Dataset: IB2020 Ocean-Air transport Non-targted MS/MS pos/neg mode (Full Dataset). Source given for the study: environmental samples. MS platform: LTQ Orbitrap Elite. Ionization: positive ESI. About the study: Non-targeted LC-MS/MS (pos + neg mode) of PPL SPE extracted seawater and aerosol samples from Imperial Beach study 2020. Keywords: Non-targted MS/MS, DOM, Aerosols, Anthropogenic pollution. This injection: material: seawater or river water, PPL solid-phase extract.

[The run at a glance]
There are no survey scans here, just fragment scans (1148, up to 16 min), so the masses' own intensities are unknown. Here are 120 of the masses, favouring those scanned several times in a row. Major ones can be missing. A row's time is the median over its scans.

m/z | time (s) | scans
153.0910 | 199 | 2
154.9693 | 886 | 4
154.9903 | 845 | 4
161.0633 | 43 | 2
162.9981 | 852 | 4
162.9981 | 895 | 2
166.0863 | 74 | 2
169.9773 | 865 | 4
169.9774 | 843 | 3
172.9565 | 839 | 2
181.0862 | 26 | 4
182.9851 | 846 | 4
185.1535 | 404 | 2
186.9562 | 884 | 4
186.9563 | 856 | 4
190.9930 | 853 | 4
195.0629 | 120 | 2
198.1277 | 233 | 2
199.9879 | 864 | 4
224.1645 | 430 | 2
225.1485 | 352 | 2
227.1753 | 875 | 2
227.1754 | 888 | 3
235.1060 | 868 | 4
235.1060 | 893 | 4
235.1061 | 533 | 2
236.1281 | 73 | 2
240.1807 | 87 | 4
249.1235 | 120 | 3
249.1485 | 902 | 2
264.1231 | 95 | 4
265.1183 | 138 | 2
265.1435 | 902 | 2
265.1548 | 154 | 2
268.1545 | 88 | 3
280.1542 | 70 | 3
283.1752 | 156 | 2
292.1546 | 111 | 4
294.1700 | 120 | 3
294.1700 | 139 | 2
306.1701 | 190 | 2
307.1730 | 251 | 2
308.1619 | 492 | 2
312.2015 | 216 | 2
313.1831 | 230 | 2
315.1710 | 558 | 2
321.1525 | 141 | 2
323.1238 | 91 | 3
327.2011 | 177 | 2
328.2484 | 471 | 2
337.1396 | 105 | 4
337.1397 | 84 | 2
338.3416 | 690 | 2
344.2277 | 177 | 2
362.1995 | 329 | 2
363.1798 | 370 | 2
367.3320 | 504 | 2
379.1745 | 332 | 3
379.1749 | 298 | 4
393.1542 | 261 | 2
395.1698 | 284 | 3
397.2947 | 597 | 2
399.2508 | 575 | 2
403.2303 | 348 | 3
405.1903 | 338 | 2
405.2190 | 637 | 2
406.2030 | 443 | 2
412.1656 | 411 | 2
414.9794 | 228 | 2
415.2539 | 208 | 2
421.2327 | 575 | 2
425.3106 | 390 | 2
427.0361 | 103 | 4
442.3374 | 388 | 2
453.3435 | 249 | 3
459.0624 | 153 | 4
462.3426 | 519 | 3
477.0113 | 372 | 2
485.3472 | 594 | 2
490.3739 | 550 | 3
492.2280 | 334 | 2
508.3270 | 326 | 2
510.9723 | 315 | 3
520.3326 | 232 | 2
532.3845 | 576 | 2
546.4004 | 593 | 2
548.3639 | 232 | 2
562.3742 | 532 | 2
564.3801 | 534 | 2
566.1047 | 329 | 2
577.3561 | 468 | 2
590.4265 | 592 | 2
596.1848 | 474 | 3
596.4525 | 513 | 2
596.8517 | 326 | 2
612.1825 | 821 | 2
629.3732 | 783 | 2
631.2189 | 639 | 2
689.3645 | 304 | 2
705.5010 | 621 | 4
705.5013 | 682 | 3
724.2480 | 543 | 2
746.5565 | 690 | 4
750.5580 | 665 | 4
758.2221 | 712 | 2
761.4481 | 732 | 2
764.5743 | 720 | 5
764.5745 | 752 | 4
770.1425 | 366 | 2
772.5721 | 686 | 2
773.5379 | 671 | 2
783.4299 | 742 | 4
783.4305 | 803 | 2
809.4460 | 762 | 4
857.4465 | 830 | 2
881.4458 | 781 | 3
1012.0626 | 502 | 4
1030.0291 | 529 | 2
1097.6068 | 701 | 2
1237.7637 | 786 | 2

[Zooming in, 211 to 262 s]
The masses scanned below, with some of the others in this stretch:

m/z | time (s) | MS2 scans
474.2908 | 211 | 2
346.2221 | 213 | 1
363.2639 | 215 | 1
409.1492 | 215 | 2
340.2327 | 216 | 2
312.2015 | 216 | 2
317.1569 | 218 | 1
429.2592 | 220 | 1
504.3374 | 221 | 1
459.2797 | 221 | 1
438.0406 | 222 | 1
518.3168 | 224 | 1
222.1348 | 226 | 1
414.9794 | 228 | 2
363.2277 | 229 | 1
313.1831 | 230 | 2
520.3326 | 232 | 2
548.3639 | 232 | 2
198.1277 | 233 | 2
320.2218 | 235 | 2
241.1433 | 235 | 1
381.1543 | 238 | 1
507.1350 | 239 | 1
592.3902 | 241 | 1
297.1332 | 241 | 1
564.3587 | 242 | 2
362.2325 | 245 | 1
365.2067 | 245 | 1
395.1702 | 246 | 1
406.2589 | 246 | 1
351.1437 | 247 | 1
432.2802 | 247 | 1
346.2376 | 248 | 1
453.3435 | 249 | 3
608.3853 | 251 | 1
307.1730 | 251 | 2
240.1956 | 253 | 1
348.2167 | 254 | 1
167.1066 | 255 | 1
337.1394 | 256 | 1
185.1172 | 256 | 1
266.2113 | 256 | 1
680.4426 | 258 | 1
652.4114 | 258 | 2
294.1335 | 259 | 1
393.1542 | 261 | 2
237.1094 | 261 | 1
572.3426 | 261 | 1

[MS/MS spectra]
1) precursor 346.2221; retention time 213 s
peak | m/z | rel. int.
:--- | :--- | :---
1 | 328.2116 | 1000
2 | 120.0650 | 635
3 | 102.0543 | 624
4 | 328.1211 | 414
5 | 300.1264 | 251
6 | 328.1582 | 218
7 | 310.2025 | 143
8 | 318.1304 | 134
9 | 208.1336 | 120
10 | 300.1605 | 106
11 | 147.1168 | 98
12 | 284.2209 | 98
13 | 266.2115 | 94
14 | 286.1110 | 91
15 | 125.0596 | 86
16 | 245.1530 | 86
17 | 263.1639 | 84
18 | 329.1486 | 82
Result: Ion C17H32NO6+, likely [M+H]+ of C17H31NO6; structure open.

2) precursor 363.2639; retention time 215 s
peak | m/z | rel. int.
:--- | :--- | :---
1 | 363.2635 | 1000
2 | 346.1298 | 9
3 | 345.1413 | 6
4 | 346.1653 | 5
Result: Tentative composition C21H35N2O3+.

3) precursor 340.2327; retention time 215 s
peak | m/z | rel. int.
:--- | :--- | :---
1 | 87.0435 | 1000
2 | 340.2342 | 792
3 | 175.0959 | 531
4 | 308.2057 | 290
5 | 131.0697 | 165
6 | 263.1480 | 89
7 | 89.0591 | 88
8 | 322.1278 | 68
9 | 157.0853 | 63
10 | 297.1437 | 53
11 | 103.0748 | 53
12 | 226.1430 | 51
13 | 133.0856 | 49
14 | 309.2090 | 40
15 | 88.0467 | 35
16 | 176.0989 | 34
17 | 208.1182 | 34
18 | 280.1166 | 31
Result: Losses from the precursor: CH4O to 308.2057. Tentative formulas, best first: C15H34NO7+, score 0.52. If C15H34NO7+: fragments: 308.2057 C14H30NO6+, 263.1480 C12H23O6+, 226.1430 C12H20NO3+, 175.0959 C8H15O4+, 157.0853 C8H13O3+, 133.0856 C6H13O3+, 131.0697 C6H11O3+, 103.0748 C5H11O2+, 89.0591 C4H9O2+, 87.0435 C4H7O2+. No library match.

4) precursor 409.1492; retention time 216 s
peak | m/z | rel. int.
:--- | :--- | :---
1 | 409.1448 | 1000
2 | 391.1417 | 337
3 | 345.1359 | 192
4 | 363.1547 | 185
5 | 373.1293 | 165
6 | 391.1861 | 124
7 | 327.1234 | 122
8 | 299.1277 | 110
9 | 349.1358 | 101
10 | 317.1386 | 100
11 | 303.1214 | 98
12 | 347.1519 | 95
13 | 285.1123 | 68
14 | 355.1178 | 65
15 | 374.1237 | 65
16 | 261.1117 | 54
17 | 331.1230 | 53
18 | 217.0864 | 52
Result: No confident formula. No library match.

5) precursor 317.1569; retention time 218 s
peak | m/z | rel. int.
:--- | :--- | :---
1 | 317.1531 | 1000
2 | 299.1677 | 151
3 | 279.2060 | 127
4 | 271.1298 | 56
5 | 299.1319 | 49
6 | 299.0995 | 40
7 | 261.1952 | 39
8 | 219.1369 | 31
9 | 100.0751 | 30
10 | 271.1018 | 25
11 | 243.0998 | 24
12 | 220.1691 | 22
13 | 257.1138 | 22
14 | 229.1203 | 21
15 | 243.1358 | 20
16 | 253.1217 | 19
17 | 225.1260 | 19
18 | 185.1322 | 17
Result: By mass alone: 100.0751 C5H10NO+. No confident formula. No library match.

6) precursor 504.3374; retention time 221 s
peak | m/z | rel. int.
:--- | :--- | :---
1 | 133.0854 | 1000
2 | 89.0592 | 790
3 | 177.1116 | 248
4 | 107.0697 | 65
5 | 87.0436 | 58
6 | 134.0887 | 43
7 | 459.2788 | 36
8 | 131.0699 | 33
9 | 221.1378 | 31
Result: [M+NH4]+ of C22H46O11; best candidate, uncertain: CCOCCOCCOCCOCCOCCOCCOCCOCCOCCOCCO. Likely class: Organooxygen compounds.
Fragment ions: 87.0436 C4H7O2+ | 89.0592 C4H9O2+ | 107.0697 C4H11O3+ | 133.0854 C6H13O3+ | 177.1116 C8H17O4+
Structure candidates for C22H46O11 [M+NH4]+, most likely first: CCOCCOCCOCCOCCOCCOCCOCCOCCOCCOCCO 0.64 | OCCOCCOCCOCCOCCCCOCCOCCOCCOCCOCCO 0.03 | not listed 0.33

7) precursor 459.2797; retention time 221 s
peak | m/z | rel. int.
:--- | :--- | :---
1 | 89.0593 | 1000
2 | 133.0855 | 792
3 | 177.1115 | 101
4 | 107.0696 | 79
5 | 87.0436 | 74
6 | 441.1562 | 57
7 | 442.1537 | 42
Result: Likely decaethylene glycol, OCCOCCOCCOCCOCCOCCOCCOCCOCCOCCO (C20H42O11, [M+H]+). Likely class: Organooxygen compounds.
Fragment ions: 87.0436 C4H7O2+ | 89.0593 C4H9O2+ (piece *CCOCCO) | 107.0696 C4H11O3+ (piece *OCCOCCO) | 133.0855 C6H13O3+ (piece *CCOCCOCCO) | 177.1115 C8H17O4+ (piece *CCOCCOCCOCCO)
Structure candidates for C20H42O11 [M+H]+, most likely first: decaethylene glycol, OCCOCCOCCOCCOCCOCCOCCOCCOCCOCCO 0.71 | not listed 0.29

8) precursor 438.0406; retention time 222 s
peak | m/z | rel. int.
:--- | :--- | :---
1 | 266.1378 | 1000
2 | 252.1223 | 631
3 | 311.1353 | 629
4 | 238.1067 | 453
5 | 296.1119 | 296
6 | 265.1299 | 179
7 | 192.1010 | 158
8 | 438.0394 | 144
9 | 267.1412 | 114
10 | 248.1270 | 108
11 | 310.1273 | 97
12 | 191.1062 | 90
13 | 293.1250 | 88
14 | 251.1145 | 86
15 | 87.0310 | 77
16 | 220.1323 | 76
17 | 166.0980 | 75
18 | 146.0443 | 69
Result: By mass alone: 146.0443 C5H8NO4+. No confident formula. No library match.

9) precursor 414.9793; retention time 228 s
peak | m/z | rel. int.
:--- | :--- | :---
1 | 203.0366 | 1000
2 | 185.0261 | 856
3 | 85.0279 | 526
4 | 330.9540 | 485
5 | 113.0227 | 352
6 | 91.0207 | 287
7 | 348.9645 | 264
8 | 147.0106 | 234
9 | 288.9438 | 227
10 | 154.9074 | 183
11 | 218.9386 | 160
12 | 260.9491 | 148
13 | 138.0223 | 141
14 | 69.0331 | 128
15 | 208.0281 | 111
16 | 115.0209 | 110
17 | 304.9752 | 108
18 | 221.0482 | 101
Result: By mass alone: 113.0227 C5H5O3+, 85.0279 C4H5O2+, 69.0331 C4H5O+. No confident formula. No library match.

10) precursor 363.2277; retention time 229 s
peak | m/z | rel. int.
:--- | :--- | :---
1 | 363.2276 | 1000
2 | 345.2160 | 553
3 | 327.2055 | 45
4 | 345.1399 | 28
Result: Ion C20H31N2O4+, likely [M+H]+ of C20H30N2O4; structure open.
Fragment ions: 327.2055 C20H27N2O2+ (loss of 2 H2O) | 345.2160 C20H29N2O3+ (loss of H2O) | 363.2276 C20H31N2O4+ precursor

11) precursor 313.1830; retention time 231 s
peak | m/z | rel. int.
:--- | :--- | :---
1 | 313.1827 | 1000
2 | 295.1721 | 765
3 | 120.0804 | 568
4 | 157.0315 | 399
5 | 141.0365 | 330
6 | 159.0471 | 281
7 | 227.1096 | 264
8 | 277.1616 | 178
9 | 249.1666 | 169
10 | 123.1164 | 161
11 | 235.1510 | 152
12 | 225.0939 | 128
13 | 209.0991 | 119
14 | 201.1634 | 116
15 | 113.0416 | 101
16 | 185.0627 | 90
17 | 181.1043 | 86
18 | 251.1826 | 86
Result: Losses from the precursor: H2O to 295.1721, 2 H2O to 277.1616, CH2O2 + H2O to 249.1666. By mass alone: 123.1164 C9H15+. No confident formula. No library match.

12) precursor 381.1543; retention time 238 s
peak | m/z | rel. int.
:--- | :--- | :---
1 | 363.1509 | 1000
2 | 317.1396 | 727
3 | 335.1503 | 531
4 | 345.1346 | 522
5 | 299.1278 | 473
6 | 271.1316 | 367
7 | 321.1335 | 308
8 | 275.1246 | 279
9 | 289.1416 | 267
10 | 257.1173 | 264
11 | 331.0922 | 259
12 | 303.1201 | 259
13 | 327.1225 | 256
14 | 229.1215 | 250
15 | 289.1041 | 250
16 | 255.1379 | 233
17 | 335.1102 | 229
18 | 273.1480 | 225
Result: Losses from the precursor: C2H6O to 335.1102. No confident formula. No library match.

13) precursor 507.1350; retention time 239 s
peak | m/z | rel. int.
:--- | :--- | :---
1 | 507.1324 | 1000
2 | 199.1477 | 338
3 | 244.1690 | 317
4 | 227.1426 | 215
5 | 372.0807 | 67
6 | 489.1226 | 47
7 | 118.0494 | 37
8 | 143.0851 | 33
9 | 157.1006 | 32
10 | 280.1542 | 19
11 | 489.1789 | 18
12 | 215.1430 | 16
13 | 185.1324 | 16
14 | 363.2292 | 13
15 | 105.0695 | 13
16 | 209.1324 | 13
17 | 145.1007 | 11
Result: Losses from the precursor: H2O to 489.1226. By mass alone: 157.1006 C12H13+, 143.0851 C11H11+, 118.0494 C4H8NO3+. No confident formula. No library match.

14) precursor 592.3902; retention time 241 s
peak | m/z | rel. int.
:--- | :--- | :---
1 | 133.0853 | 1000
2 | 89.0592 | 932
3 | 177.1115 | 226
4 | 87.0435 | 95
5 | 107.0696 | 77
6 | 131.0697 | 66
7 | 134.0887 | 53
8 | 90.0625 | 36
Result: Ion C26H58NO13+, likely [M+NH4]+ of C26H54O13; structure open. Likely class: Organooxygen compounds.
Fragment ions: 87.0435 C4H7O2+ | 89.0592 C4H9O2+ | 107.0696 C4H11O3+ | 131.0697 C6H11O3+ | 133.0853 C6H13O3+ | 177.1115 C8H17O4+
Structure candidates for C26H54O13 [M+NH4]+, most likely first: CCOCCOCCOCCOCCOCCOCCOCCOCCOCCOCCOCCOCCO 0.43 | OCCOCCOCCOCCOCCOCCCCOCCOCCOCCOCCOCCOCCO 0.05 | not listed 0.52

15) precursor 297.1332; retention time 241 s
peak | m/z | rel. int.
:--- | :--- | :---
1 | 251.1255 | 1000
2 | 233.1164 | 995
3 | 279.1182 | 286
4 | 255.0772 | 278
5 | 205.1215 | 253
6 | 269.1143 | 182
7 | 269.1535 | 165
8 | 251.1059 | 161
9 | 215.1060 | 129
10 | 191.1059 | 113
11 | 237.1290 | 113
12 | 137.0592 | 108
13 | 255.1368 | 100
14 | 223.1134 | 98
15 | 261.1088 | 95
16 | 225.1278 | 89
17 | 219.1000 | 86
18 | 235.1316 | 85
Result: Losses from the precursor: CH2O2 to 251.1255, CH2O2 + H2O to 233.1164. By mass alone: 137.0592 C8H9O2+. No confident formula. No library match.

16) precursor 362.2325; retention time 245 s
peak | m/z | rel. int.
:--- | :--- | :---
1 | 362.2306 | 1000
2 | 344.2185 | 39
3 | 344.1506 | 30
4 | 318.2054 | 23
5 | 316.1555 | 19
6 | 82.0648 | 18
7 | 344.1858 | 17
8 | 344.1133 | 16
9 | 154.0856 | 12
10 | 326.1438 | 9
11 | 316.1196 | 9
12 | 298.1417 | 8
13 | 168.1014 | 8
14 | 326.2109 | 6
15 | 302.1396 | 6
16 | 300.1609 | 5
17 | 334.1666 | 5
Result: Composition C21H32NO4+; not identified further. This scan alone may not settle the call.

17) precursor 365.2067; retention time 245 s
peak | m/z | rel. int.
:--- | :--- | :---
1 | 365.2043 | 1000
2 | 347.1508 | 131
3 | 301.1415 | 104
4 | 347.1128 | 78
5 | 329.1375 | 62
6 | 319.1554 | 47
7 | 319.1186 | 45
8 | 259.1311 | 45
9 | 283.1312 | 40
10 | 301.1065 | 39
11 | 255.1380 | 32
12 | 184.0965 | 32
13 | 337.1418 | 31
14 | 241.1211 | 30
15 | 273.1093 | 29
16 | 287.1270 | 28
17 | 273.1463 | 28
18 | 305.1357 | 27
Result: Tentative composition C19H29N2O5+. Another ion of the same compound would help confirm this.

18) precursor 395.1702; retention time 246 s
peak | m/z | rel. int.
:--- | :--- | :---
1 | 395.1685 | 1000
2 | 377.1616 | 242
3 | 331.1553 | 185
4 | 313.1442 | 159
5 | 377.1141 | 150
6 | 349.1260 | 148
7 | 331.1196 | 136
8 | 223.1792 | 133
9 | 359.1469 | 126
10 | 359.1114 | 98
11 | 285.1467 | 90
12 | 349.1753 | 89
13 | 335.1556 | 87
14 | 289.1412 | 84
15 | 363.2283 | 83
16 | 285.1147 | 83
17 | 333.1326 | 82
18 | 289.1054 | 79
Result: Tentative composition C20H27O8+. This scan alone may not settle the call.

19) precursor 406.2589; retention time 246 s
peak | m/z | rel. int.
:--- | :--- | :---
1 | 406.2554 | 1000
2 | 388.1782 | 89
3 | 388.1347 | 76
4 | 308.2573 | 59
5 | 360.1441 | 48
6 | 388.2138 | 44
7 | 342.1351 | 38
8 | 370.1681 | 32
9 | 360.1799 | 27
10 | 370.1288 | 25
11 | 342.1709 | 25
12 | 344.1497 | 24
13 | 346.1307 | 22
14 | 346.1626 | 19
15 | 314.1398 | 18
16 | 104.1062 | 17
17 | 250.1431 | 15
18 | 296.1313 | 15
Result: By mass alone: 104.1062 C5H14NO+. No confident formula. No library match.

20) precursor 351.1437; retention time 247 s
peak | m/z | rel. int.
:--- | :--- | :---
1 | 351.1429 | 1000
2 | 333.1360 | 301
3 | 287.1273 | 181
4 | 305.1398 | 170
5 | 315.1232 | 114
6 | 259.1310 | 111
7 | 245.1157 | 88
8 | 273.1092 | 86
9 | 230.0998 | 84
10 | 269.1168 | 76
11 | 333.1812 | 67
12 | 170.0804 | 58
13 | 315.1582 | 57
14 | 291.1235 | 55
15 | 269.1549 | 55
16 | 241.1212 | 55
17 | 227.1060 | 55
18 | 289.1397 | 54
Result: Ion C18H23O7+, likely [M+H]+ of C18H22O7; structure open.

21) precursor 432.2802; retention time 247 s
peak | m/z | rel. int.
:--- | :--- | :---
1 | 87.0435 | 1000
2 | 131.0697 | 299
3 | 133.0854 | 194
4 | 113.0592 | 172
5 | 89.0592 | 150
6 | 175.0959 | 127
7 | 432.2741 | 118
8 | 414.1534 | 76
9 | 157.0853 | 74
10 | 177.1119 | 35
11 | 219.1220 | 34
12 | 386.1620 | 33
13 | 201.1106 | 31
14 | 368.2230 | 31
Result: [M+NH4]+ of C18H38O10; best candidate, uncertain: Nonaethylene glycol, OCCOCCOCCOCCOCCOCCOCCOCCOCCO. Likely class: Organooxygen compounds.
Fragment ions: 87.0435 C4H7O2+ | 89.0592 C4H9O2+ | 113.0592 C6H9O2+ | 131.0697 C6H11O3+ | 133.0854 C6H13O3+ | 157.0853 C8H13O3+ | 175.0959 C8H15O4+ | 432.2741 C18H42NO10+ precursor
Structure candidates for C18H38O10 [M+NH4]+, most likely first: Nonaethylene glycol, OCCOCCOCCOCCOCCOCCOCCOCCOCCO 0.63 | not listed 0.37

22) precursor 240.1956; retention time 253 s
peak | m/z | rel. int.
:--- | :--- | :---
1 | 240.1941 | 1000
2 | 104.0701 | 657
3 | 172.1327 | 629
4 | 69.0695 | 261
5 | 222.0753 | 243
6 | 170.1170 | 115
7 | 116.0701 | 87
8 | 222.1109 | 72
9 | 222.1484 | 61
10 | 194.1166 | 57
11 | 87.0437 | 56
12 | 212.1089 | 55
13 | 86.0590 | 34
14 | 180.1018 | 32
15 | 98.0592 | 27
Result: Ion C14H26NO2+, likely [M+H]+ of C14H25NO2; structure open.
Fragment ions: 69.0695 C5H9+ (loss of C9H17NO2) | 86.0590 C4H8NO+ (loss of C10H18O) | 87.0437 C4H7O2+ (loss of C10H19N) | 98.0592 C5H8NO+ (loss of C9H18O) | 104.0701 C4H10NO2+ (loss of C10H16) | 116.0701 C5H10NO2+ (loss of C9H16) | 170.1170 C9H16NO2+ (loss of C5H10) | 172.1327 C9H18NO2+ (loss of C5H8) | 240.1941 C14H26NO2+ precursor
Structure candidates for C14H25NO2 [M+H]+, most likely first: CC(C)=CCN(CC=C(C)C)CCCC(=O)O (in silico) 0.11 | not listed 0.89

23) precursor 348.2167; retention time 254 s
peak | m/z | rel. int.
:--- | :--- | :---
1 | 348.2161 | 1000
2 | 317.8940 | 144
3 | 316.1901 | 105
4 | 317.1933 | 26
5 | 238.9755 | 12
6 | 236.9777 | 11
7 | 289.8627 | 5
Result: Tentative composition C20H30NO4+.

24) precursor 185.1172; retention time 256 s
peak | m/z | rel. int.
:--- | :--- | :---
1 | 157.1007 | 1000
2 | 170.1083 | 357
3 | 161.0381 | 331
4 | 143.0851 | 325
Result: Composition C10H17O3+; not identified further. Another ion of the same compound would help confirm this.

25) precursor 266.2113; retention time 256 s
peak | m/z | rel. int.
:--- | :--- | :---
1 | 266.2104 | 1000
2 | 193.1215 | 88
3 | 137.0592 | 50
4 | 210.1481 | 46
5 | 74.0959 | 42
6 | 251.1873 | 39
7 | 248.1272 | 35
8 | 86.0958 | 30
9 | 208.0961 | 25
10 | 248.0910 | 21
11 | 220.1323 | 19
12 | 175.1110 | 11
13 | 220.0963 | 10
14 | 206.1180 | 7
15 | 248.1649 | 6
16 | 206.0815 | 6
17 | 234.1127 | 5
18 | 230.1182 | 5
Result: Tentative composition C16H28NO2+.
Fragment ions: 74.0959 C4H12N+ (loss of C12H16O2) | 86.0958 C5H12N+ (loss of C11H16O2) | 137.0592 C8H9O2+ (loss of C8H19N) | 193.1215 C12H17O2+ (loss of C4H11N) | 210.1481 C12H20NO2+ (loss of C4H8) | 251.1873 C15H25NO2+• | 266.2104 C16H28NO2+ precursor

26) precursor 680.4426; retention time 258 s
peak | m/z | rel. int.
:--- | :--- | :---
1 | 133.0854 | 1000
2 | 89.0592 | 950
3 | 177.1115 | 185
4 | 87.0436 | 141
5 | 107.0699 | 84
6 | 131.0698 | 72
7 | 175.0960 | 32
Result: Ion C30H66NO15+, likely [M+NH4]+ of C30H62O15; structure open. Likely class: Organooxygen compounds.
Fragment ions: 87.0436 C4H7O2+ | 89.0592 C4H9O2+ | 107.0699 C4H11O3+ | 131.0698 C6H11O3+ | 133.0854 C6H13O3+ | 177.1115 C8H17O4+
Structure candidates for C30H62O15 [M+NH4]+, most likely first: CCOCCOCCOCCOCCOCCOCCOCCOCCOCCOCCOCCOCCOCCOCCO 0.43 | OCCOCCOCCOCCOCCOCCOCCCCOCCOCCOCCOCCOCCOCCOCCO 0.17 | not listed 0.40

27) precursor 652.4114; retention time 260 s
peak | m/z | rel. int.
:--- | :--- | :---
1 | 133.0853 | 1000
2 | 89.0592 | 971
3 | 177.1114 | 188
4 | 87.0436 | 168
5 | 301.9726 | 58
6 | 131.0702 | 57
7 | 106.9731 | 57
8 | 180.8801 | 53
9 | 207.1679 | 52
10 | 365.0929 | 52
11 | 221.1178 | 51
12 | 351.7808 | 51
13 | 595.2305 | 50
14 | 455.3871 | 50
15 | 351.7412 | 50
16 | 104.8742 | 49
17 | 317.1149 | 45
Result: Likely HO-PEG14-OH, OCCOCCOCCOCCOCCOCCOCCOCCOCCOCCOCCOCCOCCOCCO (C28H58O15, [M+NH4]+). Likely class: Organooxygen compounds.
Fragment ions: 87.0436 C4H7O2+ | 89.0592 C4H9O2+ (piece *CCOCCO) | 131.0702 C6H11O3+ | 133.0853 C6H13O3+ (piece *CCOCCOCCO) | 177.1114 C8H17O4+ (piece *CCOCCOCCOCCO)
Structure candidates for C28H58O15 [M+NH4]+, most likely first: HO-PEG14-OH, OCCOCCOCCOCCOCCOCCOCCOCCOCCOCCOCCOCCOCCOCCO 0.84 | not listed 0.16

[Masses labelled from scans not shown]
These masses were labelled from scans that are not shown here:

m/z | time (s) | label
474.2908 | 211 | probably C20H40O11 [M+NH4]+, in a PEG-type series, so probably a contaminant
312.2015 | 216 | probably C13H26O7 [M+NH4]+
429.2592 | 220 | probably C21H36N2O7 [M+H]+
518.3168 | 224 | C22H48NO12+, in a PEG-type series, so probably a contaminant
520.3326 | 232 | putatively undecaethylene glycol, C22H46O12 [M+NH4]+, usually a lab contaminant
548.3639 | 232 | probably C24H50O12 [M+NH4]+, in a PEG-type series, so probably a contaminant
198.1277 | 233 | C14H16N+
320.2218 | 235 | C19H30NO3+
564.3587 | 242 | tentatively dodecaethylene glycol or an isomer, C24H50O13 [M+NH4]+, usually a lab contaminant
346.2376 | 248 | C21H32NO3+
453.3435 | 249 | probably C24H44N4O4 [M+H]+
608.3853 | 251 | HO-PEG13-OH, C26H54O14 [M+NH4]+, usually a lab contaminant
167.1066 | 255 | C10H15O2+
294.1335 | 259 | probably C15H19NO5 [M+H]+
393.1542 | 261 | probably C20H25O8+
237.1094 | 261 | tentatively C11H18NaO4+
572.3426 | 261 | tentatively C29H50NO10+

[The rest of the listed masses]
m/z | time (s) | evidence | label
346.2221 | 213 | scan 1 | probably C17H31NO6 [M+H]+
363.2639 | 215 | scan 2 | tentatively C21H35N2O3+
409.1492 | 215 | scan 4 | unknown
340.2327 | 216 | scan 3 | unknown
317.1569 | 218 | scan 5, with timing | probably [M+Na]+ of the molecule that gives 312.2015 (C13H26O7)
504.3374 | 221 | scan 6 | tentatively CCOCCOCCOCCOCCOCCOCCOCCOCCOCCOCCO, C22H46O11 [M+NH4]+, usually a lab contaminant
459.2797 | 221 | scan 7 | likely decaethylene glycol, C20H42O11 [M+H]+, usually a lab contaminant
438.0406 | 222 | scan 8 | unknown
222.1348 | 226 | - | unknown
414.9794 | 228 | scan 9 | unknown
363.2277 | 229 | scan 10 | probably C20H30N2O4 [M+H]+
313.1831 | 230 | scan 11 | unknown
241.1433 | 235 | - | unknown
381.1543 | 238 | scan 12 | unknown
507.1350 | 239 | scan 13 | unknown
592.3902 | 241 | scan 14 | probably C26H54O13 [M+NH4]+, in a PEG-type series, so probably a contaminant
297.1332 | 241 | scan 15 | unknown
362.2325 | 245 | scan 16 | probably C21H32NO4+
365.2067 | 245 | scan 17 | tentatively C19H29N2O5+
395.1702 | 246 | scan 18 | tentatively C20H27O8+
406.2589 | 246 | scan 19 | unknown
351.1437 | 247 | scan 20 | probably C18H22O7 [M+H]+
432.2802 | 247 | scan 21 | tentatively Nonaethylene glycol, C18H38O10 [M+NH4]+, usually a lab contaminant
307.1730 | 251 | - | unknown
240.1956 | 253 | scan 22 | probably C14H25NO2 [M+H]+
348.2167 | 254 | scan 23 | tentatively C20H30NO4+
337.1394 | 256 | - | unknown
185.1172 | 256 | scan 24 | probably C10H17O3+
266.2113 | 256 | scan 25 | tentatively C16H28NO2+
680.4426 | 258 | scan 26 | probably C30H62O15 [M+NH4]+
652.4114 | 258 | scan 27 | likely HO-PEG14-OH, C28H58O15 [M+NH4]+, usually a lab contaminant

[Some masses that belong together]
- At 216 s, 2 masses probably come from one molecule, C13H26O7: 312.2015 [M+NH4]+ and 317.1569 [M+Na]+.